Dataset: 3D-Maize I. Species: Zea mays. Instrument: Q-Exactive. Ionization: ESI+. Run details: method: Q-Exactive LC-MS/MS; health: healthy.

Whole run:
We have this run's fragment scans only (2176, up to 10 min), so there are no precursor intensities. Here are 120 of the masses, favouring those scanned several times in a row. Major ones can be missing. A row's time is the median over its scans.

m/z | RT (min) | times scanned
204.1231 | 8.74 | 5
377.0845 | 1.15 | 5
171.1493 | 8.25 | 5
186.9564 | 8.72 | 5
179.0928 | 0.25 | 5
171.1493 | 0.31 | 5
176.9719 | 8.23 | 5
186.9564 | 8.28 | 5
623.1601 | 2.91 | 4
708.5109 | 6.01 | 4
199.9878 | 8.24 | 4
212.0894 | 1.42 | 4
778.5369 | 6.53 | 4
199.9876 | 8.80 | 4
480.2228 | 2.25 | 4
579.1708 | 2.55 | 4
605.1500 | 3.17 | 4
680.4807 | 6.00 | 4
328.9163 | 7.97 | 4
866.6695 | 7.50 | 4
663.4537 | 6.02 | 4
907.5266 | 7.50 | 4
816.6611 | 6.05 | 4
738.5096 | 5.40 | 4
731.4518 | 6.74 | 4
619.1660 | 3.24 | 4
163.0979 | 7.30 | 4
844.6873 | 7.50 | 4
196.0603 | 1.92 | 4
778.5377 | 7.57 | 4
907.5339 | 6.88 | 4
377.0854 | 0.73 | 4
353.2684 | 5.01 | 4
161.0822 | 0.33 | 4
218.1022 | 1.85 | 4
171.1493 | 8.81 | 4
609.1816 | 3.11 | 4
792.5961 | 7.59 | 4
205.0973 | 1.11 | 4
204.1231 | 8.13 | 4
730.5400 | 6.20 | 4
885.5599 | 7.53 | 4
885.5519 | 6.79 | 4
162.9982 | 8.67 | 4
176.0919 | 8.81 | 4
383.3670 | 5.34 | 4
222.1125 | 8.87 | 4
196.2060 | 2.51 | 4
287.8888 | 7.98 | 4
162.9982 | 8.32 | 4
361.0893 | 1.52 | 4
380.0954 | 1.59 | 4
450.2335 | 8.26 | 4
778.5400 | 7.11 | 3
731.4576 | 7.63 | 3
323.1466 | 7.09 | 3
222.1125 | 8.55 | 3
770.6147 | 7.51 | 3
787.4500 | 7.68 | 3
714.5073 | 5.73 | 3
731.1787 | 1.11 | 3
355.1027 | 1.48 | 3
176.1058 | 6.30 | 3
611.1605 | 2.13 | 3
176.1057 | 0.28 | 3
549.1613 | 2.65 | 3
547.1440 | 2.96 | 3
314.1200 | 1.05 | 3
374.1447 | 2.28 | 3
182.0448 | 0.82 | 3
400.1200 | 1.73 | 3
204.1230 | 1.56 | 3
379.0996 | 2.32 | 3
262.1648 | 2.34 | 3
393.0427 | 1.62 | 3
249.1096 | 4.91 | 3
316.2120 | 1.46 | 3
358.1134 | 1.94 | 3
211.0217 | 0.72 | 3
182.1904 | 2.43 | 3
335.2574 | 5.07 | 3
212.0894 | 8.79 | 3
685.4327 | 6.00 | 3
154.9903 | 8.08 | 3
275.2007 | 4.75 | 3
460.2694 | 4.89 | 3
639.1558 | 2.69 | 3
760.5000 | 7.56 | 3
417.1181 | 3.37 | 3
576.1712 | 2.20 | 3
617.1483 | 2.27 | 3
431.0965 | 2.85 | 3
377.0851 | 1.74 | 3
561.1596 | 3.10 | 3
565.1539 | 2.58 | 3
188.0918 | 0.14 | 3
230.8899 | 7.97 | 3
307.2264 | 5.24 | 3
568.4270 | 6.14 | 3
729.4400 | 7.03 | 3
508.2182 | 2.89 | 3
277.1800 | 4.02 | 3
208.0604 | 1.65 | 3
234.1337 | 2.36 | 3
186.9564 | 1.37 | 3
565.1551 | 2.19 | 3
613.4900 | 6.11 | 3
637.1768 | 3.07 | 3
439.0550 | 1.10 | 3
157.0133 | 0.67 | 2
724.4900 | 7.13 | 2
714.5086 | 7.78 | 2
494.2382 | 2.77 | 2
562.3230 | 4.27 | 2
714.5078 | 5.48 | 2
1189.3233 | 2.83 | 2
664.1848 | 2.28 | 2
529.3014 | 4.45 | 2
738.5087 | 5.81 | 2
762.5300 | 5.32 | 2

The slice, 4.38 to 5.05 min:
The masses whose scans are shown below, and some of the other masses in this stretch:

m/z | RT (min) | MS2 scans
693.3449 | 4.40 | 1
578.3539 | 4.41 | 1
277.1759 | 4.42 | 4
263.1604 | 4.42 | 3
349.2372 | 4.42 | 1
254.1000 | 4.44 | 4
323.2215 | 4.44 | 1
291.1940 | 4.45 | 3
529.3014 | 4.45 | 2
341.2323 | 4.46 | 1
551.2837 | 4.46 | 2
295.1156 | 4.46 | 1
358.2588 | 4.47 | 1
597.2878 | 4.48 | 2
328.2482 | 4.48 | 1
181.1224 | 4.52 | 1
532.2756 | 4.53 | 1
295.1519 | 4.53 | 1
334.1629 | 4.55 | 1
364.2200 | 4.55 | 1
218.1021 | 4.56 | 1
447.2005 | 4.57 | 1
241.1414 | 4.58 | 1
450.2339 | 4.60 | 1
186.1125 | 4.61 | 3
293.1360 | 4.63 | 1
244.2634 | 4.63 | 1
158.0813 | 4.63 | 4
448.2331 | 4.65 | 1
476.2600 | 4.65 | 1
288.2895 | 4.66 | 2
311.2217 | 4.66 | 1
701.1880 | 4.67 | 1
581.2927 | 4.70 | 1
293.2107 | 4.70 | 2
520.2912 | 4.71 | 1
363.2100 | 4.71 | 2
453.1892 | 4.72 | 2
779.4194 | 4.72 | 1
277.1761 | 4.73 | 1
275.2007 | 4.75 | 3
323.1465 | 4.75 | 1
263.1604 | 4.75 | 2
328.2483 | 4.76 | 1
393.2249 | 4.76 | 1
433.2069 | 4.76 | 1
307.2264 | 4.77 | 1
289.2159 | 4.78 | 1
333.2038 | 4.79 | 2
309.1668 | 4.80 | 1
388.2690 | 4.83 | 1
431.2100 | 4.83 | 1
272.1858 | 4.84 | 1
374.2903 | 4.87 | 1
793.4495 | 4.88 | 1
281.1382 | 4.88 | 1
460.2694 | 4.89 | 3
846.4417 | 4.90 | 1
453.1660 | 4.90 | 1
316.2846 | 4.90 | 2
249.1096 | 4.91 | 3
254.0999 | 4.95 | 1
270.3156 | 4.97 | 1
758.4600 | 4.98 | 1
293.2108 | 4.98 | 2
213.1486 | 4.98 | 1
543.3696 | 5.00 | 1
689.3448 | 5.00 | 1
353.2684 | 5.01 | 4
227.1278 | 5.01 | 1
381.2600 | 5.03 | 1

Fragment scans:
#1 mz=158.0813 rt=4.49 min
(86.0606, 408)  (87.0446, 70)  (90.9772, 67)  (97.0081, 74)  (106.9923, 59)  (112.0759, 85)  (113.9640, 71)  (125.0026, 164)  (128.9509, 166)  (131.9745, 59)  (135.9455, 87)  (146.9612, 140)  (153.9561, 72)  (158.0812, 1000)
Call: Neutral losses: CH2O2 to 112.0759. The ion is C7H12NO3+. Another ion of the same compound would help confirm this.

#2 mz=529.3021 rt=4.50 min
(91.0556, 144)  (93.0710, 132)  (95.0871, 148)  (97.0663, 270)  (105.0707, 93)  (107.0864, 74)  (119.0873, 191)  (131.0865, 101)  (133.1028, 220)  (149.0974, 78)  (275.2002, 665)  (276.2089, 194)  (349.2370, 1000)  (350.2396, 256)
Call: By mass alone: 131.0865 C10H11+, 107.0864 C8H11+, 105.0707 C8H9+.

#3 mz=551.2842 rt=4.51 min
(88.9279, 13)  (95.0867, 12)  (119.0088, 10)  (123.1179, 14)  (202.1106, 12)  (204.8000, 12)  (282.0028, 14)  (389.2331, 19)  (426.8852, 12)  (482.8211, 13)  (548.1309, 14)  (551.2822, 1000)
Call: Neutral losses: C6H10O5 to 389.2331. Best ion formula, uncertain: C27H44NaO10+. This scan alone may not settle the call.

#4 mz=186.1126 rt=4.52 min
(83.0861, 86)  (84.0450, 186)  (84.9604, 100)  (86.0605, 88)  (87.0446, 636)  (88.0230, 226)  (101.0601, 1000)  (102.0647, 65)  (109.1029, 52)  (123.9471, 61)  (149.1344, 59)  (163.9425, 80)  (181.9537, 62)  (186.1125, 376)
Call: Best ion formula, uncertain: C9H16NO3+.

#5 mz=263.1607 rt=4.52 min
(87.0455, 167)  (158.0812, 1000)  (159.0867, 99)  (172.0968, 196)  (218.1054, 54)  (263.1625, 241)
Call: Neutral losses: C3H9NO2 to 172.0968. Best ion formula, uncertain: C11H23N2O5+. This scan alone may not settle the call.

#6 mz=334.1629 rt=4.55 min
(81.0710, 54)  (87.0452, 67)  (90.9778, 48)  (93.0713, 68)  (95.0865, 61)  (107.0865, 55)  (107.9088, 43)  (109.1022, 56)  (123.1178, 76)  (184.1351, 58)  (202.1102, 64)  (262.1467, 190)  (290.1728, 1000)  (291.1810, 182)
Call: Neutral losses: CO2 to 290.1728. By mass alone: 123.1178 C9H15+, 109.1022 C8H13+, 107.0865 C8H11+, 95.0865 C7H11+.

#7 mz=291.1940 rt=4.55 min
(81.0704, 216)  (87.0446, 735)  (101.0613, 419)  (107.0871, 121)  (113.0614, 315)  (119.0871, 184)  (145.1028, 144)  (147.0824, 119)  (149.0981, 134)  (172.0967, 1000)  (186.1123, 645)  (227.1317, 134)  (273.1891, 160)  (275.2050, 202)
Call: Peaks explained: 87.0446 C4H7O2+, 81.0704 C6H9+. Best ion formula, uncertain: C18H27O3+. Much of the strong signal is not assigned to this ion.

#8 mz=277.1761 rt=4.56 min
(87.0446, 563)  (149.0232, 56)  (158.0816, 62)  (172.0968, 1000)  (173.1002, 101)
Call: Fragments: 172.0968 C8H14NO3+, 158.0816 C7H12NO3+, 87.0446 C4H7O2+. Best ion formula, uncertain: C12H25N2O5+.

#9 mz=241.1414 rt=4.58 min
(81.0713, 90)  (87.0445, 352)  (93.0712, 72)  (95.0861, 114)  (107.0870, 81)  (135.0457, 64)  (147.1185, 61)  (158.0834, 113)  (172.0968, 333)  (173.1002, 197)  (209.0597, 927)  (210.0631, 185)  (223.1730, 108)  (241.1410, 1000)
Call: By mass alone: 87.0445 C4H7O2+.

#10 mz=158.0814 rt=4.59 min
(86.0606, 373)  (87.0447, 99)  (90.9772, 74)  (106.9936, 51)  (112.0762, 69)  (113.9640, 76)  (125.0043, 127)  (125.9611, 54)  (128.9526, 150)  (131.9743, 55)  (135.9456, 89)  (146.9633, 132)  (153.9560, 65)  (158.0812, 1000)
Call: Neutral losses: CH2O2 to 112.0762. The ion is C7H12NO3+. Another ion of the same compound would help confirm this.

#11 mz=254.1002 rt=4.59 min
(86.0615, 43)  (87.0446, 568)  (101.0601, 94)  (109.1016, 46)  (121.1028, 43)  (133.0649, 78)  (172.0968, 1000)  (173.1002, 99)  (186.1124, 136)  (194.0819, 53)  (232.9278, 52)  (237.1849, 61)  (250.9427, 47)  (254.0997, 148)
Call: Assigned ions: 194.0819 C10H12NO3+, 186.1124 C9H16NO3+, 172.0968 C8H14NO3+, 133.0649 C9H9O+, 101.0601 C5H9O2+, 87.0446 C4H7O2+. [M+Na]+ of C10H17NO5; best candidate, uncertain: 2-[acetyl(2-acetyloxyethyl)amino]ethyl acetate, CC(=O)OCCN(CCOC(C)=O)C(C)=O.
Candidates for C10H17NO5 [M+Na]+, with the chance of each: 62% 2-[acetyl(2-acetyloxyethyl)amino]ethyl acetate, CC(=O)OCCN(CCOC(C)=O)C(C)=O; 38% other

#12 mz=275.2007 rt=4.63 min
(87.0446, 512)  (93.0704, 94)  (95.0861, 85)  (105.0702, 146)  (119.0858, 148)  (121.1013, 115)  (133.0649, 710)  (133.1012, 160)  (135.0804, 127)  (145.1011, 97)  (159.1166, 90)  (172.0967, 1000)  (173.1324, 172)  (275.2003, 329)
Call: Ion C18H27O2+, likely [M+H]+ of C18H26O2; structure open.

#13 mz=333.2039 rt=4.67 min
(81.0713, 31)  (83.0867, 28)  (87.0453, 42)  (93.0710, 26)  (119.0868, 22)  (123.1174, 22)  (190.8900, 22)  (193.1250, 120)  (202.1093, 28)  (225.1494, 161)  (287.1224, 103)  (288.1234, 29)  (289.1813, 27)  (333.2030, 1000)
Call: Best ion formula, uncertain: C18H30NaO4+. This scan alone may not settle the call.

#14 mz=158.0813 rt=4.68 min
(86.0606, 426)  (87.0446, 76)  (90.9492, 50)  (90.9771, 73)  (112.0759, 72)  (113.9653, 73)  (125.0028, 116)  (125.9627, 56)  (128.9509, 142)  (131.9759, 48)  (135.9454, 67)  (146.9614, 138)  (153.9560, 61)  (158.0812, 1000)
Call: Likely inorganic or metal-containing ion. This scan alone may not settle the call.

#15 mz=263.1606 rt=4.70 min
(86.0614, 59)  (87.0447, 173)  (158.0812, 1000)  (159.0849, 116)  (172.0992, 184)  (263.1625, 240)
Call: Best ion formula, uncertain: C11H23N2O5+. This scan alone may not settle the call.

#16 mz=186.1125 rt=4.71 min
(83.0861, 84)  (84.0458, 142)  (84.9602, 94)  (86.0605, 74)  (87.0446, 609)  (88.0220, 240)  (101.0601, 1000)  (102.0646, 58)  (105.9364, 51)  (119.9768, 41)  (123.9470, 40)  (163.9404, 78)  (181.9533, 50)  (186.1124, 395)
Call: Best ion formula, uncertain: C9H16NO3+.

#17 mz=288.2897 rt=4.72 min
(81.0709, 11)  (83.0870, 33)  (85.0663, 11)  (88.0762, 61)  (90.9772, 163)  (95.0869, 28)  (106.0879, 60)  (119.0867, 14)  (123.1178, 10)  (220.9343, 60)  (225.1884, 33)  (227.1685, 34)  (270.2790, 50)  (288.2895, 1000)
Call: Neutral losses: H2O to 270.2790. Fragments: 270.2790 C17H36NO+, 123.1178 C9H15+, 81.0709 C6H9+. The ion is C17H38NO2+.

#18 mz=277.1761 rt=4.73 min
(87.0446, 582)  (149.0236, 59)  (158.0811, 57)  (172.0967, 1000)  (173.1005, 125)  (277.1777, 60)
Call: Peaks explained: 172.0967 C8H14NO3+, 158.0811 C7H12NO3+, 149.0236 C8H5O3+, 87.0446 C4H7O2+. Best ion formula, uncertain: C12H25N2O5+.

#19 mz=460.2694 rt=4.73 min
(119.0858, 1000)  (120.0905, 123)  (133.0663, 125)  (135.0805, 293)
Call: By mass alone: 119.0858 C9H11+. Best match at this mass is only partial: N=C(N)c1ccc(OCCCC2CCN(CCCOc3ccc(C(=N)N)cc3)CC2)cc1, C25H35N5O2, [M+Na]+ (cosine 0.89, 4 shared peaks).

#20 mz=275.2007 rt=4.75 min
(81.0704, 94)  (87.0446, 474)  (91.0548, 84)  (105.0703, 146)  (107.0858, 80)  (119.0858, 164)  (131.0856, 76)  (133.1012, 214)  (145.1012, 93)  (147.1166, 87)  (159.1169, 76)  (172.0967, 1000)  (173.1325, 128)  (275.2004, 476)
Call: Fragment formulas: 173.1325 C13H17+, 133.1012 C10H13+, 119.0858 C9H11+, 105.0703 C8H9+, 87.0446 C4H7O2+, 81.0704 C6H9+. The ion is C18H27O2+.

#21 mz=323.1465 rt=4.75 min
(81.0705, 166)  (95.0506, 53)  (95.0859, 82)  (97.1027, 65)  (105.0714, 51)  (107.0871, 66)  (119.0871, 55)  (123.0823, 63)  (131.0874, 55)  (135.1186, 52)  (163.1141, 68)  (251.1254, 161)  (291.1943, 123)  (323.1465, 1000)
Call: Best ion formula, uncertain: C15H24NaO6+. This scan alone may not settle the call.

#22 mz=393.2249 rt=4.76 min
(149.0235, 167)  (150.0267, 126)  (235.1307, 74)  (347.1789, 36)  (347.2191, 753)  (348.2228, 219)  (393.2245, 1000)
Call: Neutral losses: CH2O2 to 347.2191. Ion C20H34NaO6+, likely [M+Na]+ of C20H34O6; structure open.

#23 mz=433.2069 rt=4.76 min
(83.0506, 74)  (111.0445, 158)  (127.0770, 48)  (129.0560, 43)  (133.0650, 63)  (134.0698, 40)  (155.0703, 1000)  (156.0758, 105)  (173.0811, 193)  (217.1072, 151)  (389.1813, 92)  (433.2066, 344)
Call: Assigned ions: 173.0811 C8H13O4+, 155.0703 C8H11O3+. [M+H]+ of C20H32O10; best candidate, uncertain: 1,4,7,14,17,20-hexaoxacyclohexacosane-8,13,21,26-tetrone, O=C1CCCCC(=O)OCCOCCOC(=O)CCCCC(=O)OCCOCCO1. Class: Carboxylic acids and derivatives.
Candidates for C20H32O10 [M+H]+, with the chance of each: 67% 1,4,7,14,17,20-hexaoxacyclohexacosane-8,13,21,26-tetrone, O=C1CCCCC(=O)OCCOCCOC(=O)CCCCC(=O)OCCOCCO1; 33% other

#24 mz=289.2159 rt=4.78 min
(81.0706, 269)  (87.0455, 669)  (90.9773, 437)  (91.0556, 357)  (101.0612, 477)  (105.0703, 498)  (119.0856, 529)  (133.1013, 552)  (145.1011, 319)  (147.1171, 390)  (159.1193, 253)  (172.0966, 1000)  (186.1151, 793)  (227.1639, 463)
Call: By mass alone: 147.1171 C11H15+, 145.1011 C11H13+, 133.1013 C10H13+, 119.0856 C9H11+, 105.0703 C8H9+.

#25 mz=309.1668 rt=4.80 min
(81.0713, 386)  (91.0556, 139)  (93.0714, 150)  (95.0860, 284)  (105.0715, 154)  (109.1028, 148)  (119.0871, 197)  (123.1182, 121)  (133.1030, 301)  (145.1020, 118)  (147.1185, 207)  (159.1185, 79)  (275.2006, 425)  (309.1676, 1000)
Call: Best ion formula, uncertain: C15H26NaO5+. This spectrum alone may not be enough to confirm it.

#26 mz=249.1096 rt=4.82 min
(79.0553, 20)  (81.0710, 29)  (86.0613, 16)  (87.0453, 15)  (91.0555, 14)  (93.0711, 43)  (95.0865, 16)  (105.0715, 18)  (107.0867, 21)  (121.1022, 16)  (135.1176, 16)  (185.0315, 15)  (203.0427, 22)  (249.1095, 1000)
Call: Best ion formula, uncertain: C12H18NaO4+. This scan alone may not settle the call.

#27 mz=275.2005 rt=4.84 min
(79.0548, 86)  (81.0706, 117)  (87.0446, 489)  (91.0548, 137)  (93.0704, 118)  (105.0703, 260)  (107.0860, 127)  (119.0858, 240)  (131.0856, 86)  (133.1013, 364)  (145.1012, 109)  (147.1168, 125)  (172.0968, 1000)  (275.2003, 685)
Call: The ion is C18H27O2+.

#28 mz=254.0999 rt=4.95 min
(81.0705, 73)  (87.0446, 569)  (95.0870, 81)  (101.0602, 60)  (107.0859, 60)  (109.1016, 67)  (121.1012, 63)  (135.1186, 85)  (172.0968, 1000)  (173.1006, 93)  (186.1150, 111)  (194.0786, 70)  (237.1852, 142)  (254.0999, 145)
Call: Peaks explained: 172.0968 C8H14NO3+, 87.0446 C4H7O2+. [M+Na]+ of C10H17NO5; best candidate, uncertain: 2-[acetyl(2-acetyloxyethyl)amino]ethyl acetate, CC(=O)OCCN(CCOC(C)=O)C(C)=O.
Candidates for C10H17NO5 [M+Na]+, with the chance of each: 60% 2-[acetyl(2-acetyloxyethyl)amino]ethyl acetate, CC(=O)OCCN(CCOC(C)=O)C(C)=O; 40% other

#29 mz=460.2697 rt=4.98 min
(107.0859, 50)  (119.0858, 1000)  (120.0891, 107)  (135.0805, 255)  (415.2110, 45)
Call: Ion C26H38NO6+, likely [M+NH4]+ of C26H34O6; structure open. This scan alone may not settle the call.

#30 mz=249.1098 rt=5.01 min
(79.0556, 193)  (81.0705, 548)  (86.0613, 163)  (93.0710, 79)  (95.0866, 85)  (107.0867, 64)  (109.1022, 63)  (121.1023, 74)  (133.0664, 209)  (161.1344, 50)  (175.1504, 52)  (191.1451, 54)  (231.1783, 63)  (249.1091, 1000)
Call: Best ion formula, uncertain: C12H18NaO4+.

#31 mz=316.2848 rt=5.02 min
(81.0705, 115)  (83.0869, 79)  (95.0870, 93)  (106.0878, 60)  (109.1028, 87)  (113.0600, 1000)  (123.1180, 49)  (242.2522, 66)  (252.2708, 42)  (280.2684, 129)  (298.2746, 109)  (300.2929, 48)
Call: Neutral losses: H2O to 298.2746. The ion is C18H38NO3+. This scan alone may not settle the call.

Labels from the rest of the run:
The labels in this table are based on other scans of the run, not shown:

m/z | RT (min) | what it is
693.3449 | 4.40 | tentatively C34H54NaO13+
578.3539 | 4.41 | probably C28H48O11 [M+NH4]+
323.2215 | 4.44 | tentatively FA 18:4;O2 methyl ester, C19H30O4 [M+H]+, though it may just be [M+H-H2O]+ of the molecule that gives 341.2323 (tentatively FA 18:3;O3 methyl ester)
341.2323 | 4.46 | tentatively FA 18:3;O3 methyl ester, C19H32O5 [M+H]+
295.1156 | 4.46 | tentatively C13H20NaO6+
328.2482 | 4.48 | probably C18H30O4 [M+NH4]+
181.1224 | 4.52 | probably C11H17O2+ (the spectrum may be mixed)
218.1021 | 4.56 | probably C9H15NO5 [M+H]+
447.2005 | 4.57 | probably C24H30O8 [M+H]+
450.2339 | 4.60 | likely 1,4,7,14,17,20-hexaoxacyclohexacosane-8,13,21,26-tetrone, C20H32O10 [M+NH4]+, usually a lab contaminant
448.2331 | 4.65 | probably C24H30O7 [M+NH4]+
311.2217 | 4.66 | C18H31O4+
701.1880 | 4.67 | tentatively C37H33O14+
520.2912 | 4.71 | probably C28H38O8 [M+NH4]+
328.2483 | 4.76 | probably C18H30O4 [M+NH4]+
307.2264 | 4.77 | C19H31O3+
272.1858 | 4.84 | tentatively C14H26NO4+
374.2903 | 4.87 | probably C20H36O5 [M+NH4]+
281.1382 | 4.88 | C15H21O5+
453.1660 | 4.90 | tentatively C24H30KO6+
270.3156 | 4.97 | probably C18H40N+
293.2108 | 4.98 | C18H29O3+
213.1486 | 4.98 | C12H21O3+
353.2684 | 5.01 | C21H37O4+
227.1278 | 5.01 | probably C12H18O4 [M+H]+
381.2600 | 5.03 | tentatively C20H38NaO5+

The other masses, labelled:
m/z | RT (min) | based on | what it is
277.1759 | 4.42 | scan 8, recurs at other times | tentatively C12H25N2O5+ (perhaps background, or a peak's tail)
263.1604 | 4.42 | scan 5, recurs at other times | tentatively C11H23N2O5+ (perhaps background, or a peak's tail)
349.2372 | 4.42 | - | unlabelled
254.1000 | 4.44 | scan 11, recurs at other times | tentatively 2-[acetyl(2-acetyloxyethyl)amino]ethyl acetate, C10H17NO5 [M+Na]+, usually a lab contaminant (perhaps background, or a peak's tail)
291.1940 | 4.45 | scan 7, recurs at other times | tentatively C18H27O3+ (the spectrum may be mixed) (perhaps background, or a peak's tail)
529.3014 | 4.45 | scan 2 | unlabelled
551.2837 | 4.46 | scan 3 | tentatively C27H44NaO10+
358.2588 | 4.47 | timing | probably [M+NH4]+ of the molecule that gives 341.2323 (tentatively FA 18:3;O3 methyl ester)
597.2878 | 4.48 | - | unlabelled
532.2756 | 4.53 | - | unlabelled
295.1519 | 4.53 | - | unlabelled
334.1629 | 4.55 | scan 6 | unlabelled
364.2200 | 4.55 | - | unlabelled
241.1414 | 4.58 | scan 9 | unlabelled
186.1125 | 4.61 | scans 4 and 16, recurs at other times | tentatively C9H16NO3+ (perhaps background, or a peak's tail)
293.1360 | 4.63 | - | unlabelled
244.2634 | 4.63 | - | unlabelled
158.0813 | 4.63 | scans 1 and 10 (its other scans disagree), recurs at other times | probably C7H12NO3+ (perhaps background, or a peak's tail)
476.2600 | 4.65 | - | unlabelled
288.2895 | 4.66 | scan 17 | probably C17H38NO2+
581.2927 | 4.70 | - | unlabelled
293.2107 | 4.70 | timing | probably [M+H-H2O]+ of the molecule that gives 328.2483 (C18H30O4)
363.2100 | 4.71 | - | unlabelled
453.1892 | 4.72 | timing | probably [M+Na]+ of the molecule that gives 448.2331 (C24H30O7)
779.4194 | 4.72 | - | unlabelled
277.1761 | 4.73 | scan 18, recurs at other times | tentatively C12H25N2O5+ (perhaps background, or a peak's tail)
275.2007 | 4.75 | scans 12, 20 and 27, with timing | probably [M+H-2H2O]+ of the molecule that gives 328.2483 (C18H30O4)
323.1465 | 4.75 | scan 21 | tentatively C15H24NaO6+
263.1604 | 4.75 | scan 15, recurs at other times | tentatively C11H23N2O5+ (perhaps background, or a peak's tail)
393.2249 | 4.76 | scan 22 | probably C20H34O6 [M+Na]+
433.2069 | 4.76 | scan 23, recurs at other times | tentatively 1,4,7,14,17,20-hexaoxacyclohexacosane-8,13,21,26-tetrone, C20H32O10 [M+H]+, usually a lab contaminant (perhaps background, or a peak's tail)
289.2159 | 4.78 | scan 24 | unlabelled
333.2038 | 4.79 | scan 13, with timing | probably [M+Na]+ of the molecule that gives 328.2483 (C18H30O4)
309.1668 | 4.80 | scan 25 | tentatively C15H26NaO5+
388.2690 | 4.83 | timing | probably [M+NH4]+ of the molecule that gives 393.2249 (C20H34O6)
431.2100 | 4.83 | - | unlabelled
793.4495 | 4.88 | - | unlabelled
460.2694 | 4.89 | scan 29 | probably C26H34O6 [M+NH4]+
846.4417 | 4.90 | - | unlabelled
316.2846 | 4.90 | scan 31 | probably C18H38NO3+
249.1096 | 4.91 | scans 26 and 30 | tentatively C12H18NaO4+
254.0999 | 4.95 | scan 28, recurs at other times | tentatively 2-[acetyl(2-acetyloxyethyl)amino]ethyl acetate, C10H17NO5 [M+Na]+, usually a lab contaminant (perhaps background, or a peak's tail)
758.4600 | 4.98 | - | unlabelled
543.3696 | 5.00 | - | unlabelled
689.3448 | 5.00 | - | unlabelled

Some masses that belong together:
- At 4.46 min, 2 masses probably come from one molecule, tentatively FA 18:3;O3 methyl ester (C19H32O5): 341.2323 [M+H]+ and 358.2588 [M+NH4]+.
- At 4.65 min, 2 masses probably come from one molecule, C24H30O7: 448.2331 [M+NH4]+ and 453.1892 [M+Na]+.
- At 4.76 min, 4 masses probably come from one molecule, C18H30O4: 328.2483 [M+NH4]+, 333.2038 [M+Na]+, 293.2107 [M+H-H2O]+ and 275.2007 [M+H-2H2O]+.
- At 4.76 min, 2 masses probably come from one molecule, C20H34O6: 393.2249 [M+Na]+ and 388.2690 [M+NH4]+.